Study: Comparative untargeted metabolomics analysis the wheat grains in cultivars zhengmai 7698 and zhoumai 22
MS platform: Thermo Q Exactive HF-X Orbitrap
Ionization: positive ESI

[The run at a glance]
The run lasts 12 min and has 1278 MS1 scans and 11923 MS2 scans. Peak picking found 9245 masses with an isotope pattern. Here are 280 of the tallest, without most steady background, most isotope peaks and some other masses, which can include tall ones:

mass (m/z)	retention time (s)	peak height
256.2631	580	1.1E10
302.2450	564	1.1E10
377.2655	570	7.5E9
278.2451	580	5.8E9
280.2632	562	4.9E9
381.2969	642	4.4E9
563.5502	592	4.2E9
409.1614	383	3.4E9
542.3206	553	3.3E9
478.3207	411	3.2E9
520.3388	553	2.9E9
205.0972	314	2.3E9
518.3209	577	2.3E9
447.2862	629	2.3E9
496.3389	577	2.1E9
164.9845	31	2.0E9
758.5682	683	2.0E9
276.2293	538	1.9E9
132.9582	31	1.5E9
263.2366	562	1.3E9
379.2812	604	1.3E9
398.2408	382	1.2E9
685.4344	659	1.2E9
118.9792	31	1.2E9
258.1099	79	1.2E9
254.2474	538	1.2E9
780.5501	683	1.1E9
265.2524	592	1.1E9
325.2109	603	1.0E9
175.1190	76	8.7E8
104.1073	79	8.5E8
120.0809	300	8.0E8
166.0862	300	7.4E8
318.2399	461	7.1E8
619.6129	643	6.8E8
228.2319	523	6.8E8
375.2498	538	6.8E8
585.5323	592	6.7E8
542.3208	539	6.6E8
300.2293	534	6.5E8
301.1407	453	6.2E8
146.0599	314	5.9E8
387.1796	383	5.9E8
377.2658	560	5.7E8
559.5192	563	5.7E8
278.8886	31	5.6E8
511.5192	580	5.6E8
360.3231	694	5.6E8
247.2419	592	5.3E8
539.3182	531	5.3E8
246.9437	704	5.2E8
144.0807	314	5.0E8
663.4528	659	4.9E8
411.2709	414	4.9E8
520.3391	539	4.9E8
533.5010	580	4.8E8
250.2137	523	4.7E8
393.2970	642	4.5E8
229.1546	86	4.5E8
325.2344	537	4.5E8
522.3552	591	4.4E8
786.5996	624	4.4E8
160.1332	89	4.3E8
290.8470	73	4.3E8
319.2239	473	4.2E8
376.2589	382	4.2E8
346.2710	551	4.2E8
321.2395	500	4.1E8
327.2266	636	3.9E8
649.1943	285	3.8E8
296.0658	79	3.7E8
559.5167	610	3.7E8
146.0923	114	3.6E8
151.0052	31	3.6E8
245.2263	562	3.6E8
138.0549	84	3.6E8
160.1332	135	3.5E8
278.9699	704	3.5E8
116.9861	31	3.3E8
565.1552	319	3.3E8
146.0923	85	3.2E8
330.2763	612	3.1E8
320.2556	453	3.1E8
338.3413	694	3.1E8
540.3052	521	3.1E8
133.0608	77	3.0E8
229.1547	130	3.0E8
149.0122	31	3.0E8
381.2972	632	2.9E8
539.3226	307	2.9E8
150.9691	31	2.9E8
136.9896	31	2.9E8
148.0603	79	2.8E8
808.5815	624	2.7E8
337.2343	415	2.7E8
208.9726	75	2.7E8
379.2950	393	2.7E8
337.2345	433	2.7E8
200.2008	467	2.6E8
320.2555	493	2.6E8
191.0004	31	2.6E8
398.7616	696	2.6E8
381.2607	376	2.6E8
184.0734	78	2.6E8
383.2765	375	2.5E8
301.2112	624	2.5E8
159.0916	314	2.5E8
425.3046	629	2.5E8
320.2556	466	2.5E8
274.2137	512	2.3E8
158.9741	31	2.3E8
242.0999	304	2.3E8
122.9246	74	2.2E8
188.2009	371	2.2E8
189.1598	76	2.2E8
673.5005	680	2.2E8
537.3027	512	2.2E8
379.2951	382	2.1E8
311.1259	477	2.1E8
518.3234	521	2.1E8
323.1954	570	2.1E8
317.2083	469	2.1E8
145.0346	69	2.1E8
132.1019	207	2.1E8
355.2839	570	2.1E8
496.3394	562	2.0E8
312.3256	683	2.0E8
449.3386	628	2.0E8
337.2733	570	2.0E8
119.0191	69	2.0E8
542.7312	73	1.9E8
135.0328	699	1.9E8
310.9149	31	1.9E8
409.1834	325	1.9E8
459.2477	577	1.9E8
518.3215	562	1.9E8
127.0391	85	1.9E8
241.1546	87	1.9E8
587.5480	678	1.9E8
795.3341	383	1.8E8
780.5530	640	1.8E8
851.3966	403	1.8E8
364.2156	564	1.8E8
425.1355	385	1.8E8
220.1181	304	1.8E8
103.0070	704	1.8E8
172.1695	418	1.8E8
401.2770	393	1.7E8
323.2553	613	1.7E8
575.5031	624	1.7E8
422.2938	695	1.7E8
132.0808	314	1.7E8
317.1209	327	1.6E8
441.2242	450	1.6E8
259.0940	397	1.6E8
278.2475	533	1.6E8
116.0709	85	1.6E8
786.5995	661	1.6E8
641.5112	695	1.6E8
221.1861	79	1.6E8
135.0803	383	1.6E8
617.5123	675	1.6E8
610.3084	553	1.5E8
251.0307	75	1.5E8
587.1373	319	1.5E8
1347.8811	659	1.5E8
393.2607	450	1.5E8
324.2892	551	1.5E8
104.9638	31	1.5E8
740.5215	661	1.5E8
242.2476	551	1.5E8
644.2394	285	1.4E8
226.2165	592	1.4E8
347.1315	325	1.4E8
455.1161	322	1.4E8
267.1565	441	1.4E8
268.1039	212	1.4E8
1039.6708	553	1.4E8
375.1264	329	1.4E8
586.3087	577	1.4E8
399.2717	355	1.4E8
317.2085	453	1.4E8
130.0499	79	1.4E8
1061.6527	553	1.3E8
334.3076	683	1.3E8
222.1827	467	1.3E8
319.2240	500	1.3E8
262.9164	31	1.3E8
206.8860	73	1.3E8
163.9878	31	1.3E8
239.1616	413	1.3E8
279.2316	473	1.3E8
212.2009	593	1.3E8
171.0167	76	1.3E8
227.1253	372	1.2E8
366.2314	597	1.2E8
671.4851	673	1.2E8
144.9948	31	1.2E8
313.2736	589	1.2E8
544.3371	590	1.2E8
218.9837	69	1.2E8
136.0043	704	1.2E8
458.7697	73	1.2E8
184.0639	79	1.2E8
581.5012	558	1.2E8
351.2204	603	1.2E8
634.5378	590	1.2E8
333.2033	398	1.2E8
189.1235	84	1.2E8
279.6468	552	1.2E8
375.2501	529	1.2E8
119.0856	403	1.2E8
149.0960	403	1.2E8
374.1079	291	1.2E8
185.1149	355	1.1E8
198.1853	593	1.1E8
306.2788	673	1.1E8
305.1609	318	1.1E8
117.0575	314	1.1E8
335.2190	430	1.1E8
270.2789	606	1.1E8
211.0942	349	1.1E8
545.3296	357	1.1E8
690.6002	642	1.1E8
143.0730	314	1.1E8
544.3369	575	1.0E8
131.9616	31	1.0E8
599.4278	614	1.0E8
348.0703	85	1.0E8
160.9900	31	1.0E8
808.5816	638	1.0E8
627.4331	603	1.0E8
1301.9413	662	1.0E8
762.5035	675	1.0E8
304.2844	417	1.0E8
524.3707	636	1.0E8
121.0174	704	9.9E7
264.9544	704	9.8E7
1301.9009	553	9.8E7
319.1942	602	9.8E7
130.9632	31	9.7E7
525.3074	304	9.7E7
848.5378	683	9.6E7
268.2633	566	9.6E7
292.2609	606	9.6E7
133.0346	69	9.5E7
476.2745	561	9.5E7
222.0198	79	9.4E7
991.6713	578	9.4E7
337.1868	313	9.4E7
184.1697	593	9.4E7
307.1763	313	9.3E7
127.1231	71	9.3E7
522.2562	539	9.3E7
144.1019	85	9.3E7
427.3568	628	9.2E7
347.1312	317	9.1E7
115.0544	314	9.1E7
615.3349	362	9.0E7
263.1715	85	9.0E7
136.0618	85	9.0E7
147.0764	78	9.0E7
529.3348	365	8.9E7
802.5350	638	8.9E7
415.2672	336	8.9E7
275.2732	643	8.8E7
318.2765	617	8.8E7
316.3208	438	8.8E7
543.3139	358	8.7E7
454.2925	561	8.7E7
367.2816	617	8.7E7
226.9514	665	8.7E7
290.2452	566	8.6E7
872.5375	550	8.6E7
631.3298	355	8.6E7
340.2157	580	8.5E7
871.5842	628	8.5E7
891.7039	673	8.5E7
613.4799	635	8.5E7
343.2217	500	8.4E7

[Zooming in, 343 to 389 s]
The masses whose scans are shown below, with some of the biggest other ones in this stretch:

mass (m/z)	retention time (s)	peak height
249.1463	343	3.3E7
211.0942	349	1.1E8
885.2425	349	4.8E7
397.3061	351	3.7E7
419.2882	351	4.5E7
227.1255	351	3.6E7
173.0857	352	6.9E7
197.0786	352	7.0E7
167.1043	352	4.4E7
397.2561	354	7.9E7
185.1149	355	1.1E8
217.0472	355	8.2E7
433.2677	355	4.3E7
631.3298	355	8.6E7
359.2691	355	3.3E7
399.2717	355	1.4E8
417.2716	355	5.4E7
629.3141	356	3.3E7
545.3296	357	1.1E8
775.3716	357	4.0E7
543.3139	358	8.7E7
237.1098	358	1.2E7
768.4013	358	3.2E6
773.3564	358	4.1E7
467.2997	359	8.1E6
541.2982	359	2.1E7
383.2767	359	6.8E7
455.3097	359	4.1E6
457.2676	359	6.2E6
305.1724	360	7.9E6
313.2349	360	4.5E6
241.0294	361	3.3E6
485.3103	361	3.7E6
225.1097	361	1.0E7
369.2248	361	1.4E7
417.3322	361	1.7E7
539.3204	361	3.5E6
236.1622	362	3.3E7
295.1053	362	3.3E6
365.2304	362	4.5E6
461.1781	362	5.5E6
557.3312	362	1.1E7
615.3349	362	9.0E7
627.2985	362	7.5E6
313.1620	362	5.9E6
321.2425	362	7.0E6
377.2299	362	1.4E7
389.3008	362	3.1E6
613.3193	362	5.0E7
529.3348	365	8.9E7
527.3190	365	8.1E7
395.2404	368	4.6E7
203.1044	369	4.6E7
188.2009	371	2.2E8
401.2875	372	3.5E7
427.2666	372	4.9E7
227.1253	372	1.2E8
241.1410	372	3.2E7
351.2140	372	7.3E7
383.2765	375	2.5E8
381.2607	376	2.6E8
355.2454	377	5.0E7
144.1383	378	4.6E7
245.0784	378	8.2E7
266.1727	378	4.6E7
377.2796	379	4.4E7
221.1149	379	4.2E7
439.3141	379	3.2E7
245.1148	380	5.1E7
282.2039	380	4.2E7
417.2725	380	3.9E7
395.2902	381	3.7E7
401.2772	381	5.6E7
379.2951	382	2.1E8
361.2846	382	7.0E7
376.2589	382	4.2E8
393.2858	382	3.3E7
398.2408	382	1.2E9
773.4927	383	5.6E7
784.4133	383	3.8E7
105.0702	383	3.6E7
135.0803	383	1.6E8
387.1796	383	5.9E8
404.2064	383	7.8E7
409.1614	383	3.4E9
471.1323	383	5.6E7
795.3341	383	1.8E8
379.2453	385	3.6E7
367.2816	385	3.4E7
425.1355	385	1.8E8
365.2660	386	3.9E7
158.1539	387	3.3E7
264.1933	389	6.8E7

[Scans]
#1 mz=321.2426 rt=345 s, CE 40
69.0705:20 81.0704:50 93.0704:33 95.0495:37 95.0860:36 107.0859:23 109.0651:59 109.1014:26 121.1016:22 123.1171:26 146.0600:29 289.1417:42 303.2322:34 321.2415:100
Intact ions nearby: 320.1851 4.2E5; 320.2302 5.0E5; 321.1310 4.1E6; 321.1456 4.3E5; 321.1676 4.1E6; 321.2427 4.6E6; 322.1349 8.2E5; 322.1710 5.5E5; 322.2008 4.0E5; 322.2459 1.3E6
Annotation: Precursor loses H2O to 303.2322. Likely formula C20H32O3 ([M+H]+, ion C20H33O3+). The spectrum may be mixed.

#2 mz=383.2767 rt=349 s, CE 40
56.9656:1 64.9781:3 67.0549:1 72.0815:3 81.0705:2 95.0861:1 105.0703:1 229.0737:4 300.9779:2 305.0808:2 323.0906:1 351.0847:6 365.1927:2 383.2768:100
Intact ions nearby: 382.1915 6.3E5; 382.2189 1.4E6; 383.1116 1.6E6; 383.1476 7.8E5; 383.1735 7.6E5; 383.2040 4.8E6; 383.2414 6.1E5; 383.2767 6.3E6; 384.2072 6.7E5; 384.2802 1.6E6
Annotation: Fragments with one fitting formula: 105.0703 C8H9+, 95.0861 C7H11+, 81.0705 C6H9+, 72.0815 C4H10N+, 67.0549 C5H7+. No formula scored well. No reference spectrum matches. The spectrum may be mixed.

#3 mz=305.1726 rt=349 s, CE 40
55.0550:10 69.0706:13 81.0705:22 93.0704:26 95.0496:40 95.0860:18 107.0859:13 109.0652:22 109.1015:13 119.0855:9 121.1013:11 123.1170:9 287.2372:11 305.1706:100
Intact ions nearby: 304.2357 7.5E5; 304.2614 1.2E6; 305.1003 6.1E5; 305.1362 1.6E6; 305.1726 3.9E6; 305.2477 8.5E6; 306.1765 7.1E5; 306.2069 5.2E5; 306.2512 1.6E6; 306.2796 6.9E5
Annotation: Fragments with one fitting formula: 109.0652 C7H9O+, 95.0860 C7H11+, 95.0496 C6H7O+, 93.0704 C7H9+, 81.0705 C6H9+. Tentative formulas, best first: C16H26NaO4+ 0.22. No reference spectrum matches. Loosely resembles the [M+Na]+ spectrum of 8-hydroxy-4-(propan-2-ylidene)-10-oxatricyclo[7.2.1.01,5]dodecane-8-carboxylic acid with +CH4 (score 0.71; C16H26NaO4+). The spectrum may be mixed.

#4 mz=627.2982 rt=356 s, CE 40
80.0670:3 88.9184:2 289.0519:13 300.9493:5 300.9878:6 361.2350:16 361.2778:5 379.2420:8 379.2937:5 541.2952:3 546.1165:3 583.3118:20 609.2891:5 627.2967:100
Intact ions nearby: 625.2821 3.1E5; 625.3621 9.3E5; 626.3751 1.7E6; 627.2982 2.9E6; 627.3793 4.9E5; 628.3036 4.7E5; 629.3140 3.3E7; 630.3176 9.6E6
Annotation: Precursor loses H2O to 609.2891, CO2 to 583.3118. Ion formula C29H48NaO13+; adduct and structure open. A better scan would help confirm this.

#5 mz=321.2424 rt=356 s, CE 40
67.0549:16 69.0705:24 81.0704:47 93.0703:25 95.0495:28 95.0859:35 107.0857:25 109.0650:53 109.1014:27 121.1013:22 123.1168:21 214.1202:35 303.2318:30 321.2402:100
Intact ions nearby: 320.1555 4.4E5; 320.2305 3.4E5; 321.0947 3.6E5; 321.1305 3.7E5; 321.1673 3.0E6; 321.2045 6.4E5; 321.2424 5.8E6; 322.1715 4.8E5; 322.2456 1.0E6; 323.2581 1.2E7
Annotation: Likely formula C20H32O3 ([M+H]+, ion C20H33O3+).
Structure candidates for C20H32O3 [M+H]+, most likely first:
- 22% CC1=CC(=O)CC2C1(C)CCC(C)C2(C)CCC(C)CC(=O)O
- 78% other

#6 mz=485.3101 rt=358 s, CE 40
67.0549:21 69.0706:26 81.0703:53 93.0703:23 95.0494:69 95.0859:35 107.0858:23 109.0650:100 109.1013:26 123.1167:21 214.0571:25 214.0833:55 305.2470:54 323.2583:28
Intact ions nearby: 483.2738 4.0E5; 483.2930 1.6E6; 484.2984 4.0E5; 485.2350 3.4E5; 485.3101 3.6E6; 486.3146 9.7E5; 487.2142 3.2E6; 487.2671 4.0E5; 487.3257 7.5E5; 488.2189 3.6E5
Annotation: Ion formula C26H45O8+; adduct and structure open.

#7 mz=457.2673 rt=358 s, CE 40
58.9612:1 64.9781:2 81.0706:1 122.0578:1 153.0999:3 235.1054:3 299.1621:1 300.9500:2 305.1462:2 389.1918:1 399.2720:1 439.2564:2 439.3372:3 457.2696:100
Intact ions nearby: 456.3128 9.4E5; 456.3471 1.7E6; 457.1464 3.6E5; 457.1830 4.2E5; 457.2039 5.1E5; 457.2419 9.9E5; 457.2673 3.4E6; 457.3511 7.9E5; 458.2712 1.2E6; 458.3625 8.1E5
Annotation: Fragments with one fitting formula: 81.0706 C6H9+. No formula scored well. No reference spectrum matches.

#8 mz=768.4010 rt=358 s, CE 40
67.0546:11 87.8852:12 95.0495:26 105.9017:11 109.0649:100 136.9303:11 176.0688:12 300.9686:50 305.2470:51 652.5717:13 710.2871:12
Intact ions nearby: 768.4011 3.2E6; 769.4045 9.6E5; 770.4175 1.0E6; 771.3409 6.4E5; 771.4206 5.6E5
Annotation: Likely formula C35H58O17 ([M+NH4]+, ion C35H62NO17+). Another ion of the same compound would help confirm this.

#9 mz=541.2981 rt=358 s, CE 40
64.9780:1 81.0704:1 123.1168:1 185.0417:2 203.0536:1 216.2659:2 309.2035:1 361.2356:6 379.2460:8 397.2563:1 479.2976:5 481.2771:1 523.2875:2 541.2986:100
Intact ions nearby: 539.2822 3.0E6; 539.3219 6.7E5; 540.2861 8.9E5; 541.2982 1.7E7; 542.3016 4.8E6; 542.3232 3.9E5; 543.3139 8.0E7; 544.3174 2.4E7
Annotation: Likely formula C26H46O10 ([M+Na]+, ion C26H46NaO10+).

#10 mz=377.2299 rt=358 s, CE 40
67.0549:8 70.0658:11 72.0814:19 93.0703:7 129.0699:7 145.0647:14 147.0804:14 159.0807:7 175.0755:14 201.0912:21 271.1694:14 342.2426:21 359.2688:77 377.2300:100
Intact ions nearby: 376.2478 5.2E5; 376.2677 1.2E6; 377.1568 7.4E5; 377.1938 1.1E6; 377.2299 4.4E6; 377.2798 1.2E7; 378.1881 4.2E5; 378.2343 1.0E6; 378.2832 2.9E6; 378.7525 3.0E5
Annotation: Fragments with one fitting formula: 129.0699 C10H9+, 93.0703 C7H9+, 72.0814 C4H10N+, 70.0658 C4H8N+, 67.0549 C5H7+. No formula scored well. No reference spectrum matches. The spectrum may be mixed.

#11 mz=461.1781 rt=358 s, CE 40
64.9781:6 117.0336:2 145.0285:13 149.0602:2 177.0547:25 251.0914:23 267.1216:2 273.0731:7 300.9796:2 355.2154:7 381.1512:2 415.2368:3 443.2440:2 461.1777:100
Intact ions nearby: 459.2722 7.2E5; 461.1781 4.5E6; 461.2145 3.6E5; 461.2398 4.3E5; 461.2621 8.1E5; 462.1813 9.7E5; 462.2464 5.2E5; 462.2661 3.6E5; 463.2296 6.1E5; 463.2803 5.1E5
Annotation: Likely formula C22H30O9 ([M+Na]+, ion C22H30NaO9+). Likely class: Cinnamic acids and derivatives.

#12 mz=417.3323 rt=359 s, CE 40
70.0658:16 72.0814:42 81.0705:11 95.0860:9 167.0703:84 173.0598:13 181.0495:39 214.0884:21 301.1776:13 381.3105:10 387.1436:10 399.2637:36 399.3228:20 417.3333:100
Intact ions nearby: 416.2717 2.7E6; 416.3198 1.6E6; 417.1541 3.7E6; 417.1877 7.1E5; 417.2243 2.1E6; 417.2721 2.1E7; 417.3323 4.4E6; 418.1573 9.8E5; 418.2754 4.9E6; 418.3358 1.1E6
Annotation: Fragments with one fitting formula: 95.0860 C7H11+, 81.0705 C6H9+, 72.0814 C4H10N+, 70.0658 C4H8N+. No formula scored well. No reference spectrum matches. The spectrum may be mixed.

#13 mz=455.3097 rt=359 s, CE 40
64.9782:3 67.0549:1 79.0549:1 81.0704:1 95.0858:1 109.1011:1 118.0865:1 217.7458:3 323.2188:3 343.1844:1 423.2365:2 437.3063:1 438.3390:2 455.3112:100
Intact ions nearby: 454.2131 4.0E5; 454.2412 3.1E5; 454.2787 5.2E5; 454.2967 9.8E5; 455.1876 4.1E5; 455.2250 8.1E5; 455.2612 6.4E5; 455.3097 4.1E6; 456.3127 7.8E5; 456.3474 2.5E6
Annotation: Fragments with one fitting formula: 118.0865 C5H12NO2+, 109.1011 C8H13+, 95.0858 C7H11+, 81.0704 C6H9+, 67.0549 C5H7+. No formula scored well. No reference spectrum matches.

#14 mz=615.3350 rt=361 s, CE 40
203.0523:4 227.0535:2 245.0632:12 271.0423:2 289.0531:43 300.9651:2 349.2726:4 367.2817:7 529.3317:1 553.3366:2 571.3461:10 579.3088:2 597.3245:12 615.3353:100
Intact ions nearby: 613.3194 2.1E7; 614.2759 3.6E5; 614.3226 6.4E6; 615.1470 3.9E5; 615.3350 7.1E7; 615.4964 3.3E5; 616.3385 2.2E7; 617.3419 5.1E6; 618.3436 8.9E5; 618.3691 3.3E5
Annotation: Precursor loses H2O to 597.3245, CO2 to 571.3461. Likely formula C29H52O12 ([M+Na]+, ion C29H52NaO12+).

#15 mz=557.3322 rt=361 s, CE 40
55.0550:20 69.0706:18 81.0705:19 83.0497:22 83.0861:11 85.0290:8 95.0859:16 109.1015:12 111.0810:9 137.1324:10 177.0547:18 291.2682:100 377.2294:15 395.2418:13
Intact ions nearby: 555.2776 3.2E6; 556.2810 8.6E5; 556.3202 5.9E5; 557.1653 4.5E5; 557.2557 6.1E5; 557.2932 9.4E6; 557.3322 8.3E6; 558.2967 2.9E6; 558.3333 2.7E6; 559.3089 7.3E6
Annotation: Fragments with one fitting formula: 95.0859 C7H11+, 83.0497 C5H7O+, 81.0705 C6H9+, 69.0706 C5H9+, 55.0550 C4H7+. Tentative formulas, best first: C29H49O10+ 0.74. If right, neutral C29H48O10, [M+H]+. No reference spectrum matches. The spectrum may be mixed.

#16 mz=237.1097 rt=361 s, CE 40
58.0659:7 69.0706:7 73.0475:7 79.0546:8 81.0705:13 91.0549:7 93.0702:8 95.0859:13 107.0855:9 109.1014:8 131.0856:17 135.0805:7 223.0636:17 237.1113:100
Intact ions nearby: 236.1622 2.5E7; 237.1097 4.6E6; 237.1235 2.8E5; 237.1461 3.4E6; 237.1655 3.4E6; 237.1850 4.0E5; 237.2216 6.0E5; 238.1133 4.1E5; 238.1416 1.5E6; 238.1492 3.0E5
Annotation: Likely formula C11H18O4 ([M+Na]+, ion C11H18NaO4+). The spectrum may be mixed.

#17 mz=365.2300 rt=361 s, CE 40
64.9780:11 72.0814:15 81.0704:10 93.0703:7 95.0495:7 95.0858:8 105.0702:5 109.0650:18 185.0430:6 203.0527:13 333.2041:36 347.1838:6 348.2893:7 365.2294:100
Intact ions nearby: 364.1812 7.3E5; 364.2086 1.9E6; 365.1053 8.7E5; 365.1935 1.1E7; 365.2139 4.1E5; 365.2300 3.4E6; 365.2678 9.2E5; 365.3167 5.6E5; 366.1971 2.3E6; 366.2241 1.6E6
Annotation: Precursor loses CH4O to 333.2041. Tentative composition C19H34NaO5+. Possibly formed in the source. The spectrum may be mixed.

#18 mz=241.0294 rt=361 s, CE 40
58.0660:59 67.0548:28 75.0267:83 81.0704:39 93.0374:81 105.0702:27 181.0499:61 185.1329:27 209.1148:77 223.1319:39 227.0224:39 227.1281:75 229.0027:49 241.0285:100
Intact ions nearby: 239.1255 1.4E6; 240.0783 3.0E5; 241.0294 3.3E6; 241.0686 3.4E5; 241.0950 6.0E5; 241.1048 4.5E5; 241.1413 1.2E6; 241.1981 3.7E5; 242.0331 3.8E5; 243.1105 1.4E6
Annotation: Fragments with one fitting formula: 105.0702 C8H9+, 67.0548 C5H7+. No formula scored well. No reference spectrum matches.

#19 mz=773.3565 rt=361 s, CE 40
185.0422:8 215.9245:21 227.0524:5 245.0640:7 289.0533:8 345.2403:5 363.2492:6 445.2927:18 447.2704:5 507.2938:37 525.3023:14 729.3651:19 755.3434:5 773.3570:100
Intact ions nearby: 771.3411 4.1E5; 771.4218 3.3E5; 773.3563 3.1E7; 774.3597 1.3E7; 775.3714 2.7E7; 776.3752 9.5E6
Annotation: Appears at about the same time as scan 8, and the two masses fit one molecule, C35H58O17, as [M+NH4]+ there and [M+Na]+ here. That would make the ion C35H58NaO17+.

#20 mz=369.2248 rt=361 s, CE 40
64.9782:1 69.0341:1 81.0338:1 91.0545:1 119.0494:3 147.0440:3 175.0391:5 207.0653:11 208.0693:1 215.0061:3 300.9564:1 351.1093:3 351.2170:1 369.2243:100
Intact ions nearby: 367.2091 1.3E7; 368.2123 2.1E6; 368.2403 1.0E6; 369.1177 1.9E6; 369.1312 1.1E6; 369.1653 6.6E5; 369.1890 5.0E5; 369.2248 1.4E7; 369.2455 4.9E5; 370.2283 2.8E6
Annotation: Fragments with one fitting formula: 91.0545 C7H7+, 81.0338 C5H5O+, 69.0341 C4H5O+. No formula scored well. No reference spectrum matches.

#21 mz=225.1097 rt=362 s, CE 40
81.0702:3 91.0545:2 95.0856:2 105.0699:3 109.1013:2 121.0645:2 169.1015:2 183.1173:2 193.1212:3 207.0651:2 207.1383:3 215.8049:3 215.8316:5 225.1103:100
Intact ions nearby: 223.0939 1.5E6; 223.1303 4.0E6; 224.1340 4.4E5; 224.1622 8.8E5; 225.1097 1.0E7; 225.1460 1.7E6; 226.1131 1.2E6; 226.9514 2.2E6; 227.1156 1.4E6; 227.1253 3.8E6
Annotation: Tentative composition C10H18NaO4+. The call may need more than this one scan.

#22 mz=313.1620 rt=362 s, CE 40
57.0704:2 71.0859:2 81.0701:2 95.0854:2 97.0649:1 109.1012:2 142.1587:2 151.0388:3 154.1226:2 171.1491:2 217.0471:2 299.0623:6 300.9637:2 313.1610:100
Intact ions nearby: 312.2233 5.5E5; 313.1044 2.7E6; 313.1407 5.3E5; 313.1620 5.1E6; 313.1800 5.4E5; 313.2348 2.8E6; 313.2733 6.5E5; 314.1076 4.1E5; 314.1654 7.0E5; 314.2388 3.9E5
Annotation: Fragments with one fitting formula: 142.1587 C9H20N+, 109.1012 C8H13+, 81.0701 C6H9+, 71.0859 C5H11+, 57.0704 C4H9+. No formula scored well. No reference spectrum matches. The spectrum may be mixed.

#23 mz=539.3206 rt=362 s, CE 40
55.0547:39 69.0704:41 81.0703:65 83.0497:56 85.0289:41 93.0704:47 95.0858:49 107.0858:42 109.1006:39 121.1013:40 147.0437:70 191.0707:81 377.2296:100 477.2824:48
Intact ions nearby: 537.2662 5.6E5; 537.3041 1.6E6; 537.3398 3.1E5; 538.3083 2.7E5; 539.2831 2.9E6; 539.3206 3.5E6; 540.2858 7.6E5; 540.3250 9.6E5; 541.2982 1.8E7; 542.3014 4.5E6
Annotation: Fragments with one fitting formula: 107.0858 C8H11+, 95.0858 C7H11+, 93.0704 C7H9+, 83.0497 C5H7O+, 81.0703 C6H9+. No formula scored well. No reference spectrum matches.

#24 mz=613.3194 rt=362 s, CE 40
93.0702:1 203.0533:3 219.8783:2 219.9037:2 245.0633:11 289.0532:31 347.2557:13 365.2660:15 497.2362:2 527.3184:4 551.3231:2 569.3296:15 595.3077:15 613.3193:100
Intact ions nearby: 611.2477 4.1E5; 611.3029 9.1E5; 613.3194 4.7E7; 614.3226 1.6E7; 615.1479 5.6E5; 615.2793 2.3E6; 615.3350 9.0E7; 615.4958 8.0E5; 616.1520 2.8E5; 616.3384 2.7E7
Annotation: Precursor loses CO2 to 569.3296. Likely formula C29H50O12 ([M+Na]+, ion C29H50NaO12+).

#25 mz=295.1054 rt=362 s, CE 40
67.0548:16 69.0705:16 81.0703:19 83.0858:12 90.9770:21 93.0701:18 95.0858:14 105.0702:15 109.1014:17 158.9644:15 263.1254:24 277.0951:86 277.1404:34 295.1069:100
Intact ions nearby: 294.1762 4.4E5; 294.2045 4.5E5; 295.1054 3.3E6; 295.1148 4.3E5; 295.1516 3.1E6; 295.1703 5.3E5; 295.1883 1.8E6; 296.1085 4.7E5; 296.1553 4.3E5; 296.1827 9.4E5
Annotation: Precursor loses H2O to 277.0951. Fragments with one fitting formula: 109.1014 C8H13+, 93.0701 C7H9+, 81.0703 C6H9+, 69.0705 C5H9+, 67.0548 C5H7+. No formula scored well. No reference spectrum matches. The spectrum may be mixed.

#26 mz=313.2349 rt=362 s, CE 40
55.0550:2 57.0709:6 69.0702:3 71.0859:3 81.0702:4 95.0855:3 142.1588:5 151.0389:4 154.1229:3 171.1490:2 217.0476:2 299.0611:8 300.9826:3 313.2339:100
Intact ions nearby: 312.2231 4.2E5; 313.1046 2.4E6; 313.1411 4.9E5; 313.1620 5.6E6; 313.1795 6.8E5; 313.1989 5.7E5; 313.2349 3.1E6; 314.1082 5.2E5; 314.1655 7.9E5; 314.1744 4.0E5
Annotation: Fragments with one fitting formula: 142.1588 C9H20N+, 95.0855 C7H11+, 81.0702 C6H9+, 71.0859 C5H11+, 69.0702 C5H9+. No formula scored well. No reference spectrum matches. The spectrum may be mixed.

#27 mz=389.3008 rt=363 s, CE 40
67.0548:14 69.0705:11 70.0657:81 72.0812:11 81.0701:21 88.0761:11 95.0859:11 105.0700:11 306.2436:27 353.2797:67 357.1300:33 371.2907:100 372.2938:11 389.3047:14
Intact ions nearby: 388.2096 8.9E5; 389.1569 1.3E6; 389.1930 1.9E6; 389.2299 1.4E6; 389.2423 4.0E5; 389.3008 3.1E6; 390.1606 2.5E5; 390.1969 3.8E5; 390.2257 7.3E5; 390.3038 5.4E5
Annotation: Likely formula C20H40N2O5 ([M+H]+, ion C20H41N2O5+).

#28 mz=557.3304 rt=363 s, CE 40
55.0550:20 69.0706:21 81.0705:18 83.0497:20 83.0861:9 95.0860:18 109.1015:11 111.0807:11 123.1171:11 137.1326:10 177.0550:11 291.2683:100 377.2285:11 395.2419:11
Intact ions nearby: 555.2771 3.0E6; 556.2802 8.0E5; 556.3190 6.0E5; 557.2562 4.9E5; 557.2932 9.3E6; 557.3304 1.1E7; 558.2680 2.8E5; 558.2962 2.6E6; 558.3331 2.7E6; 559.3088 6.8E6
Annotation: Fragments with one fitting formula: 95.0860 C7H11+, 83.0497 C5H7O+, 81.0705 C6H9+, 69.0706 C5H9+, 55.0550 C4H7+. Tentative formulas, best first: C29H49O10+ 0.39. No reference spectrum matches.

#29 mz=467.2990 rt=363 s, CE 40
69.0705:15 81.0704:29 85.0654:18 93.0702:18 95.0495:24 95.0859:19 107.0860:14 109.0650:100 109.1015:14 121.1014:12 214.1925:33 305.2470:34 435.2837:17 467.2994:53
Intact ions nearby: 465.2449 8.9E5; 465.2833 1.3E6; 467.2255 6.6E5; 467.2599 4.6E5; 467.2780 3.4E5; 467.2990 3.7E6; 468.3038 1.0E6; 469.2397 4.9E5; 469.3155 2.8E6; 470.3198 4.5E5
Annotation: Precursor loses C6H10O5 to 305.2470. Fragments with one fitting formula: 109.0650 C7H9O+, 95.0859 C7H11+, 95.0495 C6H7O+, 93.0702 C7H9+, 81.0704 C6H9+. Tentative formulas, best first: C26H43O7+ 0.38. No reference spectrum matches.

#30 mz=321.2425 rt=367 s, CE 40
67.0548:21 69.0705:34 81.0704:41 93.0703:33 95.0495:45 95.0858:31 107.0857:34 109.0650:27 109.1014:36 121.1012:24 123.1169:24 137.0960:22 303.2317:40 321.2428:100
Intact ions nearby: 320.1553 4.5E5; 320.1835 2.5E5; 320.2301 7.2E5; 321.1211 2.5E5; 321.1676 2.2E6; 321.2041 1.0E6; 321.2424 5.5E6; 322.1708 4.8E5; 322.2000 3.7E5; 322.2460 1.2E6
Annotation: Ion formula C20H33O3+; adduct and structure open.

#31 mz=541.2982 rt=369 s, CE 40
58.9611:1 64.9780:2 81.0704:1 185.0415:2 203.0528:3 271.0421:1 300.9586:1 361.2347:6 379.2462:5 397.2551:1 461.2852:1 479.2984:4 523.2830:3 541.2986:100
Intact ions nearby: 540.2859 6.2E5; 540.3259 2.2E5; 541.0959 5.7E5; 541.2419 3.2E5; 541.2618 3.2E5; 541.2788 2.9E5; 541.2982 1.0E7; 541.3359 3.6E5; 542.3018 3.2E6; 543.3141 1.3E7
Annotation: Likely formula C26H46O10 ([M+Na]+, ion C26H46NaO10+).

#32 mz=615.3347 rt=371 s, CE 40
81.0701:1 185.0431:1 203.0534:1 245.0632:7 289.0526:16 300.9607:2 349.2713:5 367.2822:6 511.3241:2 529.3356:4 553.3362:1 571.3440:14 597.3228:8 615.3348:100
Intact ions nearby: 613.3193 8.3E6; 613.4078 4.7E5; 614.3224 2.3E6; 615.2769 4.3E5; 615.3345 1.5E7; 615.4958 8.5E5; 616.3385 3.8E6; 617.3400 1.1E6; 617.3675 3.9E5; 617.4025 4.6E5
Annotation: Likely formula C29H52O12 ([M+Na]+, ion C29H52NaO12+).

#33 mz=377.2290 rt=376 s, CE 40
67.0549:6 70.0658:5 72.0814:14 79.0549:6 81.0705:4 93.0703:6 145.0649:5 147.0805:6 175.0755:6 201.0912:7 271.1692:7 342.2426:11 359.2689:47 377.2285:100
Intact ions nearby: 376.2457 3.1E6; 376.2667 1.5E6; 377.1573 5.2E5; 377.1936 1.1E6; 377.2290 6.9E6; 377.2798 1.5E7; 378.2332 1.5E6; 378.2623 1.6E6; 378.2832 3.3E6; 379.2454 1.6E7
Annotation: Fragments with one fitting formula: 93.0703 C7H9+, 79.0549 C6H7+, 72.0814 C4H10N+, 70.0658 C4H8N+, 67.0549 C5H7+. No formula scored well. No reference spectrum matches. The spectrum may be mixed.

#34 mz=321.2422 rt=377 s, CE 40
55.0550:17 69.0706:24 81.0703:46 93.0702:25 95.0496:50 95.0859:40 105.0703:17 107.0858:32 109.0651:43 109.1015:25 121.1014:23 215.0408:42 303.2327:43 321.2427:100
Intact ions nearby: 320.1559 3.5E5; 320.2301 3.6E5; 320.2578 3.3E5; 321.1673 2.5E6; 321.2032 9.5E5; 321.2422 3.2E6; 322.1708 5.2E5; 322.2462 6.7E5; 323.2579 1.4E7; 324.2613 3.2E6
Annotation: Ion formula C20H33O3+; adduct and structure open.

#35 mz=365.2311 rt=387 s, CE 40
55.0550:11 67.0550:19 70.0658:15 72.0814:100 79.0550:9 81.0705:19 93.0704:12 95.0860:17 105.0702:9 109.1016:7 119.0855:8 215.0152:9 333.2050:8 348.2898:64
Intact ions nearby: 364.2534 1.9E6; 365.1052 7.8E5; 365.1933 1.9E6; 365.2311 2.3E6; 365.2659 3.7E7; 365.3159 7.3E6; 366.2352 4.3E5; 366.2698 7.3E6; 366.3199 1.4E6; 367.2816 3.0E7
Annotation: Fragments with one fitting formula: 95.0860 C7H11+, 81.0705 C6H9+, 72.0814 C4H10N+, 70.0658 C4H8N+, 67.0550 C5H7+. No formula scored well. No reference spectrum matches. The spectrum may be mixed.

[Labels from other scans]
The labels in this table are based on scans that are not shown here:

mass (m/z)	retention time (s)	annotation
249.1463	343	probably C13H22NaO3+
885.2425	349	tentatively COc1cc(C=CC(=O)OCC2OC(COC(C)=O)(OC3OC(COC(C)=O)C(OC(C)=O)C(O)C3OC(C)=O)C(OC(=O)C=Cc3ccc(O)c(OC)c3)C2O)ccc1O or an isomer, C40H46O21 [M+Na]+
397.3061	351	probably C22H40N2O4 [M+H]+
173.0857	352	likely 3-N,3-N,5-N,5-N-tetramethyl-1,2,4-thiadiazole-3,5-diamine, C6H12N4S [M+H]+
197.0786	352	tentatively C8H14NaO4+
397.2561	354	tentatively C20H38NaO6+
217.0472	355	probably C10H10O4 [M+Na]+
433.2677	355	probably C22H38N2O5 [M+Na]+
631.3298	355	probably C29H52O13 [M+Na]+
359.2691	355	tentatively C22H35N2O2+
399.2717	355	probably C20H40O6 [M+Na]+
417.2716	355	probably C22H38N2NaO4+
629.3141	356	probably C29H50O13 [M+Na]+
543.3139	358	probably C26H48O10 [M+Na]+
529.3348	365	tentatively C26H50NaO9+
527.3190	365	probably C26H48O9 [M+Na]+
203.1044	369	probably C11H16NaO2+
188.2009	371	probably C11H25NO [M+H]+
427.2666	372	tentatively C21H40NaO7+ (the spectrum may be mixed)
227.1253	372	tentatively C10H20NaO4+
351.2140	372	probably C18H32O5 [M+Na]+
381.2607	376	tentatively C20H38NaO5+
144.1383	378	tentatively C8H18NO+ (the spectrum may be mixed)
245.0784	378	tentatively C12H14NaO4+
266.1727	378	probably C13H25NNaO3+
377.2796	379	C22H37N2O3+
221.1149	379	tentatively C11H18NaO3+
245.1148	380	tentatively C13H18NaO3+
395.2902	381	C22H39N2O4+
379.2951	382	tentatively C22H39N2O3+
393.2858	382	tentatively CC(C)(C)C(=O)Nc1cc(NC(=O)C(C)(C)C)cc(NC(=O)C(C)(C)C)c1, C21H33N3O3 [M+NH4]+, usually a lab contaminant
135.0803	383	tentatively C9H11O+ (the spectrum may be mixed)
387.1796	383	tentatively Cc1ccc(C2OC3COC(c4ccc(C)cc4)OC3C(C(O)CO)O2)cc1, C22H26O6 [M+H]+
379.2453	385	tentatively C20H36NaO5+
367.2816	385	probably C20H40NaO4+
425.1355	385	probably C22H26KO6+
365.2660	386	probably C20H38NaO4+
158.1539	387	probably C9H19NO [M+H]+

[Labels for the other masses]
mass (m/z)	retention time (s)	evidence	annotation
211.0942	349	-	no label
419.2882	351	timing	probably [M+Na]+ of the molecule that gives 397.3061 (C22H40N2O4)
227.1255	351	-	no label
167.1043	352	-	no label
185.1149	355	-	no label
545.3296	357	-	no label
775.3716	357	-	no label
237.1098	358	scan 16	probably C11H18O4 [M+Na]+ (the spectrum may be mixed)
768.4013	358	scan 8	probably C35H58O17 [M+NH4]+
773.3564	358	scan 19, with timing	probably [M+Na]+ of the molecule that gives 768.4013 (C35H58O17)
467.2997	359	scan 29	no label
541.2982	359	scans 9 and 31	probably C26H46O10 [M+Na]+
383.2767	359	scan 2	no label
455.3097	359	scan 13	no label
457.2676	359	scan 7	no label
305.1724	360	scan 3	no label
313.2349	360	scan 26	no label
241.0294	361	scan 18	no label
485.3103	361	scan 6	C26H45O8+
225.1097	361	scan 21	tentatively C10H18NaO4+
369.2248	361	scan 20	no label
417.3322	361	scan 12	no label
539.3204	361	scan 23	no label
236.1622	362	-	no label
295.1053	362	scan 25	no label
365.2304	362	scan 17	tentatively C19H34NaO5+ (the spectrum may be mixed)
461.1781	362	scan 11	probably C22H30O9 [M+Na]+
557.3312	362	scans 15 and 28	no label
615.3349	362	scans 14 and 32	probably C29H52O12 [M+Na]+
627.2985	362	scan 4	probably C29H48NaO13+
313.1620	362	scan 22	no label
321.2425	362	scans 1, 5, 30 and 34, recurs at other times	probably C20H32O3 [M+H]+ (the spectrum may be mixed) (perhaps background, or a peak's tail)
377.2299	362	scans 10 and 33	no label
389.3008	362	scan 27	probably C20H40N2O5 [M+H]+
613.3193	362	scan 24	probably C29H50O12 [M+Na]+
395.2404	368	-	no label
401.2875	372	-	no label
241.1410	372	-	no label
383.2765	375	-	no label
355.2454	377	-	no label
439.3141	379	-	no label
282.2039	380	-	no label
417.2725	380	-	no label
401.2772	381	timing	probably [M+Na]+ of the molecule that gives 379.2951 (tentatively C22H38N2O3)
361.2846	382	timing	probably [M+H-H2O]+ of the molecule that gives 379.2951 (tentatively C22H38N2O3)
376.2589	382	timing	probably [M+H]+ of the molecule that gives 393.2858 (C21H33N3O3), usually a lab contaminant
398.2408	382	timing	probably [M+Na]+ of the molecule that gives 393.2858 (C21H33N3O3), usually a lab contaminant
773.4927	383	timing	probably [2M+Na]+ of the molecule that gives 393.2858 (C21H33N3O3), usually a lab contaminant
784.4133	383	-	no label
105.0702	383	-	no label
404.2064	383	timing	probably [M+NH4]+ of the molecule that gives 387.1796 (C22H26O6)
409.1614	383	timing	probably [M+Na]+ of the molecule that gives 387.1796 (C22H26O6)
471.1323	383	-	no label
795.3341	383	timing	probably [2M+Na]+ of the molecule that gives 387.1796 (C22H26O6)
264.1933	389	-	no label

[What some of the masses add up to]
- At 351 s, 2 masses probably come from one molecule, C22H40N2O4: 397.3061 [M+H]+ and 419.2882 [M+Na]+.
- At 358 s, 2 masses probably come from one molecule, C35H58O17: 768.4013 [M+NH4]+ and 773.3564 [M+Na]+.
- At 382 s, 3 masses probably come from one molecule, C22H38N2O3: 379.2951 [M+H]+, 401.2772 [M+Na]+ and 361.2846 [M+H-H2O]+.
- At 382 s, 4 masses probably come from one molecule, tentatively CC(C)(C)C(=O)Nc1cc(NC(=O)C(C)(C)C)cc(NC(=O)C(C)(C)C)c1 (C21H33N3O3), usually a lab contaminant: 393.2858 [M+NH4]+, 376.2589 [M+H]+, 398.2408 [M+Na]+ and 773.4927 [2M+Na]+.
- At 383 s, 4 masses probably come from one molecule, tentatively Cc1ccc(C2OC3COC(c4ccc(C)cc4)OC3C(C(O)CO)O2)cc1 (C22H26O6): 387.1796 [M+H]+, 409.1614 [M+Na]+, 404.2064 [M+NH4]+ and 795.3341 [2M+Na]+.